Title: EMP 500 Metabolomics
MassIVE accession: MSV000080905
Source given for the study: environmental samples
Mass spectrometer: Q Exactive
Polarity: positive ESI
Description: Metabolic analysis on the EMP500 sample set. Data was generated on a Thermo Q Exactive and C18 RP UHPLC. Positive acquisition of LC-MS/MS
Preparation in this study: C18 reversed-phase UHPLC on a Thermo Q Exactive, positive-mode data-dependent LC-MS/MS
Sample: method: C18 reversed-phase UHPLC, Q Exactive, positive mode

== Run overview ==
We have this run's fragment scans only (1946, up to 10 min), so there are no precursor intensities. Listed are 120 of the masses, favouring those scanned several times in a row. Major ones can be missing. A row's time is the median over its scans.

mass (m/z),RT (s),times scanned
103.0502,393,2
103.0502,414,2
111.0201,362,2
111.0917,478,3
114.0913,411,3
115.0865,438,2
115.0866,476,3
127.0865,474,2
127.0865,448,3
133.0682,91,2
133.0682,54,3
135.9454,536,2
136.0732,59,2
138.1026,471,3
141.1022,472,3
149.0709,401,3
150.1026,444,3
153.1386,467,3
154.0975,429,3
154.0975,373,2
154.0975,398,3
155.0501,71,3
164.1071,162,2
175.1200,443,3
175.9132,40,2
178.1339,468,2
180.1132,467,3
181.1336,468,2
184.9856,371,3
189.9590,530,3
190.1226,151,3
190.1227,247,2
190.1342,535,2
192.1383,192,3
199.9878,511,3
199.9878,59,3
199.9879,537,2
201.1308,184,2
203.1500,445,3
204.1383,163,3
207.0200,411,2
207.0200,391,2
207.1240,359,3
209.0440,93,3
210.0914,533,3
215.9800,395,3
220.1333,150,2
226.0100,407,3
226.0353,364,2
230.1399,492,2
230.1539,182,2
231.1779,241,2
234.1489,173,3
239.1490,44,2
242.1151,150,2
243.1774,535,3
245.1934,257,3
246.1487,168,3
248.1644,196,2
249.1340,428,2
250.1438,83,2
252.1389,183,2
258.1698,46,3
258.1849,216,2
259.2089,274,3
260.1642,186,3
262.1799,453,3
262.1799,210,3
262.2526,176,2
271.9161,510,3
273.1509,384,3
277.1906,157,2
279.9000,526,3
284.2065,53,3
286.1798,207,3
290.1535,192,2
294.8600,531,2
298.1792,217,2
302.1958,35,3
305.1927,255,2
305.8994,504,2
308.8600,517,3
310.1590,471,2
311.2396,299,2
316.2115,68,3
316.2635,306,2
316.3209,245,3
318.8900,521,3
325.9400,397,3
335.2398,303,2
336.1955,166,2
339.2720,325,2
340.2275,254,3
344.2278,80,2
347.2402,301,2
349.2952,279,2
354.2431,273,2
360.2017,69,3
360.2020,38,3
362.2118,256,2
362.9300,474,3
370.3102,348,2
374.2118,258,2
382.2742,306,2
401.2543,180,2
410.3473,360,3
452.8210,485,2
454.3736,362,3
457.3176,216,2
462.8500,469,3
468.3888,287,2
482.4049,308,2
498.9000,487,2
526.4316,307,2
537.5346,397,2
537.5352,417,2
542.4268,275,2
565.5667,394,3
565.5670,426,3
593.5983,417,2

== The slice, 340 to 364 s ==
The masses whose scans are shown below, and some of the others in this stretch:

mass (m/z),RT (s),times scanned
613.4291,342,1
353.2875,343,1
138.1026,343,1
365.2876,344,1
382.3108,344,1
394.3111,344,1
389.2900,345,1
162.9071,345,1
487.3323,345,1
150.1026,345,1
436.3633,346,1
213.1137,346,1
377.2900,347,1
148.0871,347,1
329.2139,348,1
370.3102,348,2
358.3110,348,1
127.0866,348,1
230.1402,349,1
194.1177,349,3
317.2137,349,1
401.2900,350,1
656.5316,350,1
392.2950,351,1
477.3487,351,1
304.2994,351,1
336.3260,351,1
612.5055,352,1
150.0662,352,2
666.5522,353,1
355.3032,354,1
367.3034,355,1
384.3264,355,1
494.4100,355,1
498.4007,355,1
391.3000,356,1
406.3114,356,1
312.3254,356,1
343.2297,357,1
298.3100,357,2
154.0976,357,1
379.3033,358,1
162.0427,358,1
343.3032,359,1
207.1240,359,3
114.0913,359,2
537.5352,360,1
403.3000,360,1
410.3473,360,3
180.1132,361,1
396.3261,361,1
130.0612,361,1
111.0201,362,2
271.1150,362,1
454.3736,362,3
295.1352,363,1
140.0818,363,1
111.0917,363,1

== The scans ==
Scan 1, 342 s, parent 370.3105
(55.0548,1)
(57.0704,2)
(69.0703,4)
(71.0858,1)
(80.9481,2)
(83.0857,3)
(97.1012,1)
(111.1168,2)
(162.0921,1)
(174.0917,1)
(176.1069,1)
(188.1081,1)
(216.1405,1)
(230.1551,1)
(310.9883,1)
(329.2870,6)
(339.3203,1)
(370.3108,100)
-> Tentative composition C25H40NO+. May be an in-source fragment. (p = 0.58).
Peaks:
- 55.0548 C4H7+
- 57.0704 C4H9+
- 69.0703 C5H9+
- 71.0858 C5H11+
- 83.0857 C6H11+
- 97.1012 C7H13+
- 111.1168 C8H15+
- 162.0921 C10H12NO+
- 174.0917 C11H12NO+
- 176.1069 C11H14NO+
- 188.1081 C12H14NO+
- 230.1551 C15H20NO+
- 370.3108 precursor

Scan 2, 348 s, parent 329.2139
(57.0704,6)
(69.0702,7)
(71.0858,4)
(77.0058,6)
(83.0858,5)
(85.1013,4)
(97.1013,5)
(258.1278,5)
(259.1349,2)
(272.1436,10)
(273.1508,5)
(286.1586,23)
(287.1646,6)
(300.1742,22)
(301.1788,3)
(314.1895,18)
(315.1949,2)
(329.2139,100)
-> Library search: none. Formula candidates: C18H33O3S+, score 0.72. Under C18H33O3S+: fragment formulas: 273.1508 C14H25O3S+, 97.1013 C7H13+, 85.1013 C6H13+, 83.0858 C6H11+, 77.0058 C2H5OS+, 71.0858 C5H11+, 69.0702 C5H9+, 57.0704 C4H9+. Neutral losses: C4H8 to 273.1508.

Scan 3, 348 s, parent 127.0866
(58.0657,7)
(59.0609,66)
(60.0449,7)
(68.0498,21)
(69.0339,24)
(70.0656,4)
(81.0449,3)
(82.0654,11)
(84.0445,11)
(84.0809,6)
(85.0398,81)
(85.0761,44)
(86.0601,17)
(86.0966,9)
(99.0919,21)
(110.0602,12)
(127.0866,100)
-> Composition C6H11N2O+; not identified further. (p = 1.00).
Peaks:
- 58.0657 C3H8N+
- 59.0609 C2H7N2+
- 60.0449 C2H6NO+
- 68.0498 C4H6N+
- 69.0339 C4H5O+
- 70.0656 C4H8N+
- 82.0654 C5H8N+
- 84.0445 C4H6NO+
- 84.0809 C5H10N+
- 85.0398 C3H5N2O+
- 85.0761 C4H9N2+
- 86.0601 C4H8NO+
- 99.0919 C5H11N2+
- 110.0602 C6H8NO+
- 127.0866 precursor

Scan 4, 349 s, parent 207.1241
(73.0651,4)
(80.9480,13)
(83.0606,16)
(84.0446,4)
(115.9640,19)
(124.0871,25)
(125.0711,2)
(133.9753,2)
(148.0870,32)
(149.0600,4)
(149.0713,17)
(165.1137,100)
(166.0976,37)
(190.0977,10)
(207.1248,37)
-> Composition C10H15N4O+; not identified further. (p = 0.95).
Peaks:
- 73.0651 C4H9O+
- 83.0606 C4H7N2+
- 84.0446 C4H6NO+
- 124.0871 C6H10N3+
- 148.0870 C8H10N3+
- 149.0713 C8H9N2O+
- 165.1137 C8H13N4+
- 166.0976 C8H12N3O+
- 190.0977 C10H12N3O+
- 207.1248 precursor

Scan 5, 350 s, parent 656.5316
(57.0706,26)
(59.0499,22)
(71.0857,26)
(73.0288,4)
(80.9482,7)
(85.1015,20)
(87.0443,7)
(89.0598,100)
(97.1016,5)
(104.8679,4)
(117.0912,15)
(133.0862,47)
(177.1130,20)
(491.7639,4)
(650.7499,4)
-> [M+NH4]+ of C34H70O10; a weak lead is CCCCCCCCCCCCCCCCOCCOCCOCCOCCOCCOCCOCCOCCOCCO or something close to it. (p = 0.70).
Peaks:
- 57.0706 C4H9+
- 59.0499 C3H7O+
- 71.0857 C5H11+
- 73.0288 C3H5O2+
- 85.1015 C6H13+
- 87.0443 C4H7O2+
- 97.1016 C7H13+
- 117.0912 C6H13O2+

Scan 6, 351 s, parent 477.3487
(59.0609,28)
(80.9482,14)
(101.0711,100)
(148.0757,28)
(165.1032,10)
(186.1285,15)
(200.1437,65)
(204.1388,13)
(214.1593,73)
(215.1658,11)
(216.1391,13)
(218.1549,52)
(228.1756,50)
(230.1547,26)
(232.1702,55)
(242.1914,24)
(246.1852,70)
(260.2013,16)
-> Tentative composition C31H45N2O2+. (p = 0.56).
Peaks:
- 59.0609 C2H7N2+
- 101.0711 C4H9N2O+
- 148.0757 C9H10NO+
- 165.1032 C9H13N2O+
- 186.1285 C13H16N+
- 200.1437 C14H18N+
- 204.1388 C13H18NO+
- 214.1593 C15H20N+
- 215.1658 C15H21N+•
- 216.1391 C14H18NO+
- 218.1549 C14H20NO+
- 228.1756 C16H22N+
- 230.1547 C15H20NO+
- 232.1702 C15H22NO+
- 242.1914 C17H24N+
- 246.1852 C16H24NO+
- 260.2013 C17H26NO+

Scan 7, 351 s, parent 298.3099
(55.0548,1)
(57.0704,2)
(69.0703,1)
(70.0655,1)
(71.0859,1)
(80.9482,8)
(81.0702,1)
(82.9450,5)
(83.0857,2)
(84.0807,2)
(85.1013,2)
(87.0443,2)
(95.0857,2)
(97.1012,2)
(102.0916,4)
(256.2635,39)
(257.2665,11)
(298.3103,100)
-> Ion C19H40NO+, likely [M+H]+ of C19H39NO; structure open. (p = 0.92).
Peaks:
- 57.0704 C4H9+
- 83.0857 C6H11+
- 84.0807 C5H10N+
- 85.1013 C6H13+
- 95.0857 C7H11+
- 97.1012 C7H13+
- 102.0916 C5H12NO+
- 256.2635 C16H34NO+
- 298.3103 precursor

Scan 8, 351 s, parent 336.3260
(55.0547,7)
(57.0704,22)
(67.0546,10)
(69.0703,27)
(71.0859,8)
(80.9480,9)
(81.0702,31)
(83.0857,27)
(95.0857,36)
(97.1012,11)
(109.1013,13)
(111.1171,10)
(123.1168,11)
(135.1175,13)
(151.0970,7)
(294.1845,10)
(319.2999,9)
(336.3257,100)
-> Composition C22H42NO+; not identified further. (p = 0.99).
Peaks:
- 55.0547 C4H7+
- 57.0704 C4H9+
- 67.0546 C5H7+
- 69.0703 C5H9+
- 71.0859 C5H11+
- 81.0702 C6H9+
- 83.0857 C6H11+
- 95.0857 C7H11+
- 97.1012 C7H13+
- 109.1013 C8H13+
- 111.1171 C8H15+
- 123.1168 C9H15+
- 135.1175 C10H15+
- 319.2999 C22H39O+
- 336.3257 precursor

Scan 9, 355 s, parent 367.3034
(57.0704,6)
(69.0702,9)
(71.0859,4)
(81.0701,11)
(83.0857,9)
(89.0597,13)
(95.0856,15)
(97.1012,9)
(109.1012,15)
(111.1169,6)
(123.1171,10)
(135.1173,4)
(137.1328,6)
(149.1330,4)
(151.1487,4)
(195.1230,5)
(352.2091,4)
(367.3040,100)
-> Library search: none. No confident formula. Small ions: 151.1487 C11H19+, 149.1330 C11H17+, 137.1328 C10H17+, 135.1173 C10H15+, 123.1171 C9H15+, 111.1169 C8H15+, 109.1012 C8H13+, 97.1012 C7H13+, 95.0856 C7H11+, 89.0597 C4H9O2+, 83.0857 C6H11+, 81.0701 C6H9+, 71.0859 C5H11+, 69.0702 C5H9+, 57.0704 C4H9+. Commonly read as 89.0597 (polyethylene glycol unit), though other structures fit.

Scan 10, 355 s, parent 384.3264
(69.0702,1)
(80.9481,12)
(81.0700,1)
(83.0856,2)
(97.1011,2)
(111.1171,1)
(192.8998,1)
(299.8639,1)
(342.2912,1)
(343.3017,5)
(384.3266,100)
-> Tentative composition C26H42NO+. A better scan would help confirm this.

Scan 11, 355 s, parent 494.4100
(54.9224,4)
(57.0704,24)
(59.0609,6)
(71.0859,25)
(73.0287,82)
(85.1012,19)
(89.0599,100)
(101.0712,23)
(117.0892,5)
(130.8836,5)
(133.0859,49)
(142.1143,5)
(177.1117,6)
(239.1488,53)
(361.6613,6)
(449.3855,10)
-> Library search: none. No confident formula. Small ions: 101.0712 C4H9N2O+, 89.0599 C4H9O2+, 85.1012 C6H13+, 73.0287 C3H5O2+, 71.0859 C5H11+, 59.0609 C2H7N2+, 57.0704 C4H9+. Commonly read as 89.0599 (polyethylene glycol unit), though other structures fit.

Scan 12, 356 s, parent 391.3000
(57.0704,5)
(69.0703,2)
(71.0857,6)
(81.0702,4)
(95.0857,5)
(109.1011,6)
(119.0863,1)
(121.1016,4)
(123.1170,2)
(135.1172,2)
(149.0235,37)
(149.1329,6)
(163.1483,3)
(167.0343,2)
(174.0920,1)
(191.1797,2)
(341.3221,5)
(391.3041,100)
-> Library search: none. No confident formula. Small ions: 163.1483 C12H19+, 149.1329 C11H17+, 121.1016 C9H13+, 109.1011 C8H13+, 95.0857 C7H11+, 81.0702 C6H9+, 71.0857 C5H11+, 57.0704 C4H9+.

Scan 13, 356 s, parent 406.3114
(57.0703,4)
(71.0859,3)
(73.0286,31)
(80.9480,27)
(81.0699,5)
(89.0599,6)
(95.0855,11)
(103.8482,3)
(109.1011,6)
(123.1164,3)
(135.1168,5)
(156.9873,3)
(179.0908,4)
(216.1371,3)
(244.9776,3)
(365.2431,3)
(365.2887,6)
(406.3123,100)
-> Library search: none. No confident formula. Small ions: 135.1168 C10H15+, 123.1164 C9H15+, 109.1011 C8H13+, 95.0855 C7H11+, 89.0599 C4H9O2+, 81.0699 C6H9+, 73.0286 C3H5O2+, 71.0859 C5H11+, 57.0703 C4H9+. Commonly read as 89.0599 (polyethylene glycol unit), though other structures fit.

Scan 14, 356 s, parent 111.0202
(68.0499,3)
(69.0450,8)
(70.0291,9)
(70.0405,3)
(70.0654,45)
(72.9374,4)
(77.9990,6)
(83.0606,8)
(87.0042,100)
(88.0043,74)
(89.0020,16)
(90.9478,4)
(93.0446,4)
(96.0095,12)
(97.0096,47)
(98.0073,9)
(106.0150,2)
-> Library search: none. No confident formula.

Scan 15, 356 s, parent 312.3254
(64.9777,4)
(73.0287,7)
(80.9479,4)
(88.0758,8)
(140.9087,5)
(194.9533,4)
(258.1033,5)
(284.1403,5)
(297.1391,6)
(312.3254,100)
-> Composition C20H42NO+; not identified further. A better scan would help confirm this.

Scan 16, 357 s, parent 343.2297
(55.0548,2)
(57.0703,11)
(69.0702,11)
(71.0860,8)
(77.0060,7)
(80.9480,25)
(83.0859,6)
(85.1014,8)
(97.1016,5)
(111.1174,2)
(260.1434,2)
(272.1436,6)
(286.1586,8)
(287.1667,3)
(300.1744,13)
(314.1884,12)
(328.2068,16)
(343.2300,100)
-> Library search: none. No confident formula. Neutral losses: C4H8 to 287.1667. Small ions: 111.1174 C8H15+, 97.1016 C7H13+, 85.1014 C6H13+, 83.0859 C6H11+, 71.0860 C5H11+, 69.0702 C5H9+, 57.0703 C4H9+, 55.0548 C4H7+.

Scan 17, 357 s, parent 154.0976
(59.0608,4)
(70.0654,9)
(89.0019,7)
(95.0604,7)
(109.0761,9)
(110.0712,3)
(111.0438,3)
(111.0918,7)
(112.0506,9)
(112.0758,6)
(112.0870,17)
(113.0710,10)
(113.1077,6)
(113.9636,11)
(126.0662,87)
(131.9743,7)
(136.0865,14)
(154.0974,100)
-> Ion C7H12N3O+, likely [M+H]+ of C7H11N3O; structure open. (p = 0.86).
Peaks:
- 59.0608 C2H7N2+
- 70.0654 C4H8N+
- 95.0604 C5H7N2+
- 109.0761 C6H9N2+
- 111.0918 C6H11N2+
- 112.0506 C4H6N3O+
- 112.0758 C6H10NO+
- 112.0870 C5H10N3+
- 113.0710 C5H9N2O+
- 126.0662 C5H8N3O+
- 136.0865 C7H10N3+
- 154.0974 precursor
Chance of each structure for C7H11N3O [M+H]+:
- N-Acetylhistamine, CC(=O)NCCc1c[nH]cn1: 23%
- something else: 77%

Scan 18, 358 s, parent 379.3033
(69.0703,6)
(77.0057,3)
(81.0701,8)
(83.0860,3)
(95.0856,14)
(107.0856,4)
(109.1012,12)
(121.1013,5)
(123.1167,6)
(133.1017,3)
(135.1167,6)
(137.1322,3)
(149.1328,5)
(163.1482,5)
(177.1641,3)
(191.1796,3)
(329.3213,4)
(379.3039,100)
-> Tentative composition C20H43O6+. This spectrum alone may not be enough to confirm it. (p = 0.51).
Peaks:
- 69.0703 C5H9+
- 81.0701 C6H9+
- 83.0860 C6H11+
- 95.0856 C7H11+
- 107.0856 C8H11+
- 109.1012 C8H13+
- 121.1013 C9H13+
- 123.1167 C9H15+
- 133.1017 C10H13+
- 135.1167 C10H15+
- 137.1322 C10H17+
- 149.1328 C11H17+
- 163.1482 C12H19+
- 177.1641 C13H21+
- 191.1796 C14H23+
- 379.3039 precursor
Chance of each structure for C20H42O6 [M+H]+:
- 2-[2-[2-[2-(2-decoxyethoxy)ethoxy]ethoxy]ethoxy]ethanol, CCCCCCCCCCOCCOCCOCCOCCOCCO: 17%
- something else: 83%

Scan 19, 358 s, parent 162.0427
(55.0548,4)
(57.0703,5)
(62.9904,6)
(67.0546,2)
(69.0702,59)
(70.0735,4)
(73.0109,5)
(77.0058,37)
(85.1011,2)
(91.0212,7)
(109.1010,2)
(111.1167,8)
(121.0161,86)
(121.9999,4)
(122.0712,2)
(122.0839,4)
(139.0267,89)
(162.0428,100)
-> Reads as calcium adduct ion (CaC2H10N4O2+). (p = 0.67)

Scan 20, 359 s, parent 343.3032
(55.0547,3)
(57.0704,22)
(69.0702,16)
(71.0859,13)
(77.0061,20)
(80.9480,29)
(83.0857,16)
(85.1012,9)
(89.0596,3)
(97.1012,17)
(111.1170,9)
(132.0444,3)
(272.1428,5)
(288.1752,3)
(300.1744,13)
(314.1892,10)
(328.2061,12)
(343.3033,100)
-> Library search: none. No confident formula. Small ions: 111.1170 C8H15+, 97.1012 C7H13+, 89.0596 C4H9O2+, 85.1012 C6H13+, 83.0857 C6H11+, 71.0859 C5H11+, 69.0702 C5H9+, 57.0704 C4H9+, 55.0547 C4H7+.

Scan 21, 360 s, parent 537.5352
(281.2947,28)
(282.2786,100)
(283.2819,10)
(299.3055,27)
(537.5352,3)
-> [M+H]+ of C34H68N2O2; a weak lead is N-[2-(hexadecanoylamino)ethyl]hexadecanamide, CCCCCCCCCCCCCCCC(=O)NCCNC(=O)CCCCCCCCCCCCCCC or something close to it. (p = 0.68).
Peaks:
- 281.2947 C18H37N2+
- 282.2786 C18H36NO+
- 299.3055 C18H39N2O+
- 537.5352 precursor

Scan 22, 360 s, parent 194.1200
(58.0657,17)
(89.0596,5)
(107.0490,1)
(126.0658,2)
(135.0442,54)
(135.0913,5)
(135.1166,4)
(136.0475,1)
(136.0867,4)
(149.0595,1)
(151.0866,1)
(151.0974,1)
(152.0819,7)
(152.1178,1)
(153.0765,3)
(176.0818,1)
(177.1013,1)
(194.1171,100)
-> Ion C11H16NO2+, likely [M+H]+ of C11H15NO2; structure open. (p = 0.88).
Peaks:
- 58.0657 C3H8N+
- 135.0442 C8H7O2+
- 135.1166 C10H15+
- 194.1171 precursor

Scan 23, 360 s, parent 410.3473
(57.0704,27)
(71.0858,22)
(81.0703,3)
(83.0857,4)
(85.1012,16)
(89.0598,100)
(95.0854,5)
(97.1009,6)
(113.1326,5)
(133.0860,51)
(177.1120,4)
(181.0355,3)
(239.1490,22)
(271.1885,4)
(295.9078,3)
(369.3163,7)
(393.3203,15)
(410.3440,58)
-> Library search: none. No confident formula. Neutral losses: NH3 to 393.3203. Small ions: 133.0860 C6H13O3+, 97.1009 C7H13+, 89.0598 C4H9O2+, 85.1012 C6H13+, 71.0858 C5H11+, 57.0704 C4H9+. Commonly read as 133.0860 (polyethylene glycol unit), 89.0598 (polyethylene glycol unit), though other structures fit.

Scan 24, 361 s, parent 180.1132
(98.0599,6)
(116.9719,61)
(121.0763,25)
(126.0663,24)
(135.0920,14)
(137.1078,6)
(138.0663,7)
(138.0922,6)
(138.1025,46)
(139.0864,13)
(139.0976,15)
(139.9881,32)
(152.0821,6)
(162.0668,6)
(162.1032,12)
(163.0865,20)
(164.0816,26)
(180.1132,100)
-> Tentative composition C9H14N3O+. (p = 0.81).
Peaks:
- 98.0599 C5H8NO+
- 121.0763 C7H9N2+
- 126.0663 C5H8N3O+
- 135.0920 C8H11N2+
- 137.1078 C8H13N2+
- 138.0663 C6H8N3O+
- 138.0922 C8H12NO+
- 138.1025 C7H12N3+
- 139.0864 C7H11N2O+
- 152.0821 C7H10N3O+
- 162.1032 C9H12N3+
- 163.0865 C9H11N2O+
- 164.0816 C8H10N3O+
- 180.1132 precursor

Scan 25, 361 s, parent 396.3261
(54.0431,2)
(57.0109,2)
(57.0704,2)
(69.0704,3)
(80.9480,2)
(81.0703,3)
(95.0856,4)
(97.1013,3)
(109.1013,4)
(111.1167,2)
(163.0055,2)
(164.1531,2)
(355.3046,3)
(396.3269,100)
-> Ion C27H42NO+, likely [M+NH4]+ of C27H38O; structure open. A better scan would help confirm this. (p = 0.77).
Peaks:
- 57.0704 C4H9+
- 69.0704 C5H9+
- 81.0703 C6H9+
- 95.0856 C7H11+
- 97.1013 C7H13+
- 109.1013 C8H13+
- 111.1167 C8H15+
- 396.3269 precursor

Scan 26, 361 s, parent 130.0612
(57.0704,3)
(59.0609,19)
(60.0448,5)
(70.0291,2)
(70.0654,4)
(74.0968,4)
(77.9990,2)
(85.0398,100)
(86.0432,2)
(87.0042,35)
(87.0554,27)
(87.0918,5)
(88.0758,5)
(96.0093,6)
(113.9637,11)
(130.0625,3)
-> Ion C4H8N3O2+, likely [M+H]+ of C4H7N3O2; structure open. (p = 0.85).
Peaks:
- 59.0609 C2H7N2+
- 60.0448 C2H6NO+
- 85.0398 C3H5N2O+
- 87.0554 C3H7N2O+
- 130.0625 precursor

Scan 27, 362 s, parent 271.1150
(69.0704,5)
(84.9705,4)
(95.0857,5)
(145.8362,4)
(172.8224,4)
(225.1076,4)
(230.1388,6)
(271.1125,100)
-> Likely inorganic or metal-containing ion. A better scan would help confirm this. (p = 0.78)

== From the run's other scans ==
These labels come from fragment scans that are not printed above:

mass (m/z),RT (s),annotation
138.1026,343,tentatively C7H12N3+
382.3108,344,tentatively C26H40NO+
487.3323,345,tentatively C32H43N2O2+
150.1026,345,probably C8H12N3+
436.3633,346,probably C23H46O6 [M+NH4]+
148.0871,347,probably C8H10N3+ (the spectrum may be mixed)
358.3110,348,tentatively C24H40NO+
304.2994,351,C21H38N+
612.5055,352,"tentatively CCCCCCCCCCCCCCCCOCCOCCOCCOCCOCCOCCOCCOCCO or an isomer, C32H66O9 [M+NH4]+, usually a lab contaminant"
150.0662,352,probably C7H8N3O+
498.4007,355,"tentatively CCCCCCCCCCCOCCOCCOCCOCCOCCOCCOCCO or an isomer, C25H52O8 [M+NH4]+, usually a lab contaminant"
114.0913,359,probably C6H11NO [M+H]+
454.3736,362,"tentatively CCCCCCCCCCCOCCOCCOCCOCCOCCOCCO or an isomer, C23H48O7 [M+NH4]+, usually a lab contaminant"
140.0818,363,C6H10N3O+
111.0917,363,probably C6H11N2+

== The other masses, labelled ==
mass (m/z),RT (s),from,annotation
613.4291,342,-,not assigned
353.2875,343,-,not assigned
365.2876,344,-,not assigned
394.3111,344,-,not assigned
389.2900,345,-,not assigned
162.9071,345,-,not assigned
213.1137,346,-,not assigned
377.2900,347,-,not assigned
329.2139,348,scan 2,not assigned
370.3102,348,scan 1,tentatively C25H40NO+
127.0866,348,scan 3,C6H11N2O+
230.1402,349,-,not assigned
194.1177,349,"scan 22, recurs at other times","probably C11H15NO2 [M+H]+ (perhaps background, or a peak's tail)"
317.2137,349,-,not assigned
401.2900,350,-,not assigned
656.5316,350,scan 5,"tentatively CCCCCCCCCCCCCCCCOCCOCCOCCOCCOCCOCCOCCOCCOCCO or an isomer, C34H70O10 [M+NH4]+, usually a lab contaminant"
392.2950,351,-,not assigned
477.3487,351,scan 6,tentatively C31H45N2O2+
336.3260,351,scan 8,C22H42NO+
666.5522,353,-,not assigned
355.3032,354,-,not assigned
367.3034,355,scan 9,not assigned
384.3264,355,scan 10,tentatively C26H42NO+
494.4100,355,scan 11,not assigned
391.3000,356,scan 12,not assigned
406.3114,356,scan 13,not assigned
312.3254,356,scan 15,probably C20H42NO+
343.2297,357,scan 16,not assigned
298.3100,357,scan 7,probably C19H39NO [M+H]+
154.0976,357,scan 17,probably C7H11N3O [M+H]+
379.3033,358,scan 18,tentatively C20H43O6+
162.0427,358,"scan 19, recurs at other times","probably a calcium adduct ion (perhaps background, or a peak's tail)"
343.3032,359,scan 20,not assigned
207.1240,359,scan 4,C10H15N4O+
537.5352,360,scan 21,"tentatively N-[2-(hexadecanoylamino)ethyl]hexadecanamide or an isomer, C34H68N2O2 [M+H]+, usually a lab contaminant"
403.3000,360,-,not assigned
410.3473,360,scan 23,not assigned
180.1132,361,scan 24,tentatively C9H14N3O+
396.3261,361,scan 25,probably C27H38O [M+NH4]+
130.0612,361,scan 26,probably C4H7N3O2 [M+H]+
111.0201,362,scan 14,not assigned
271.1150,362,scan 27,probably an inorganic or metal-containing ion
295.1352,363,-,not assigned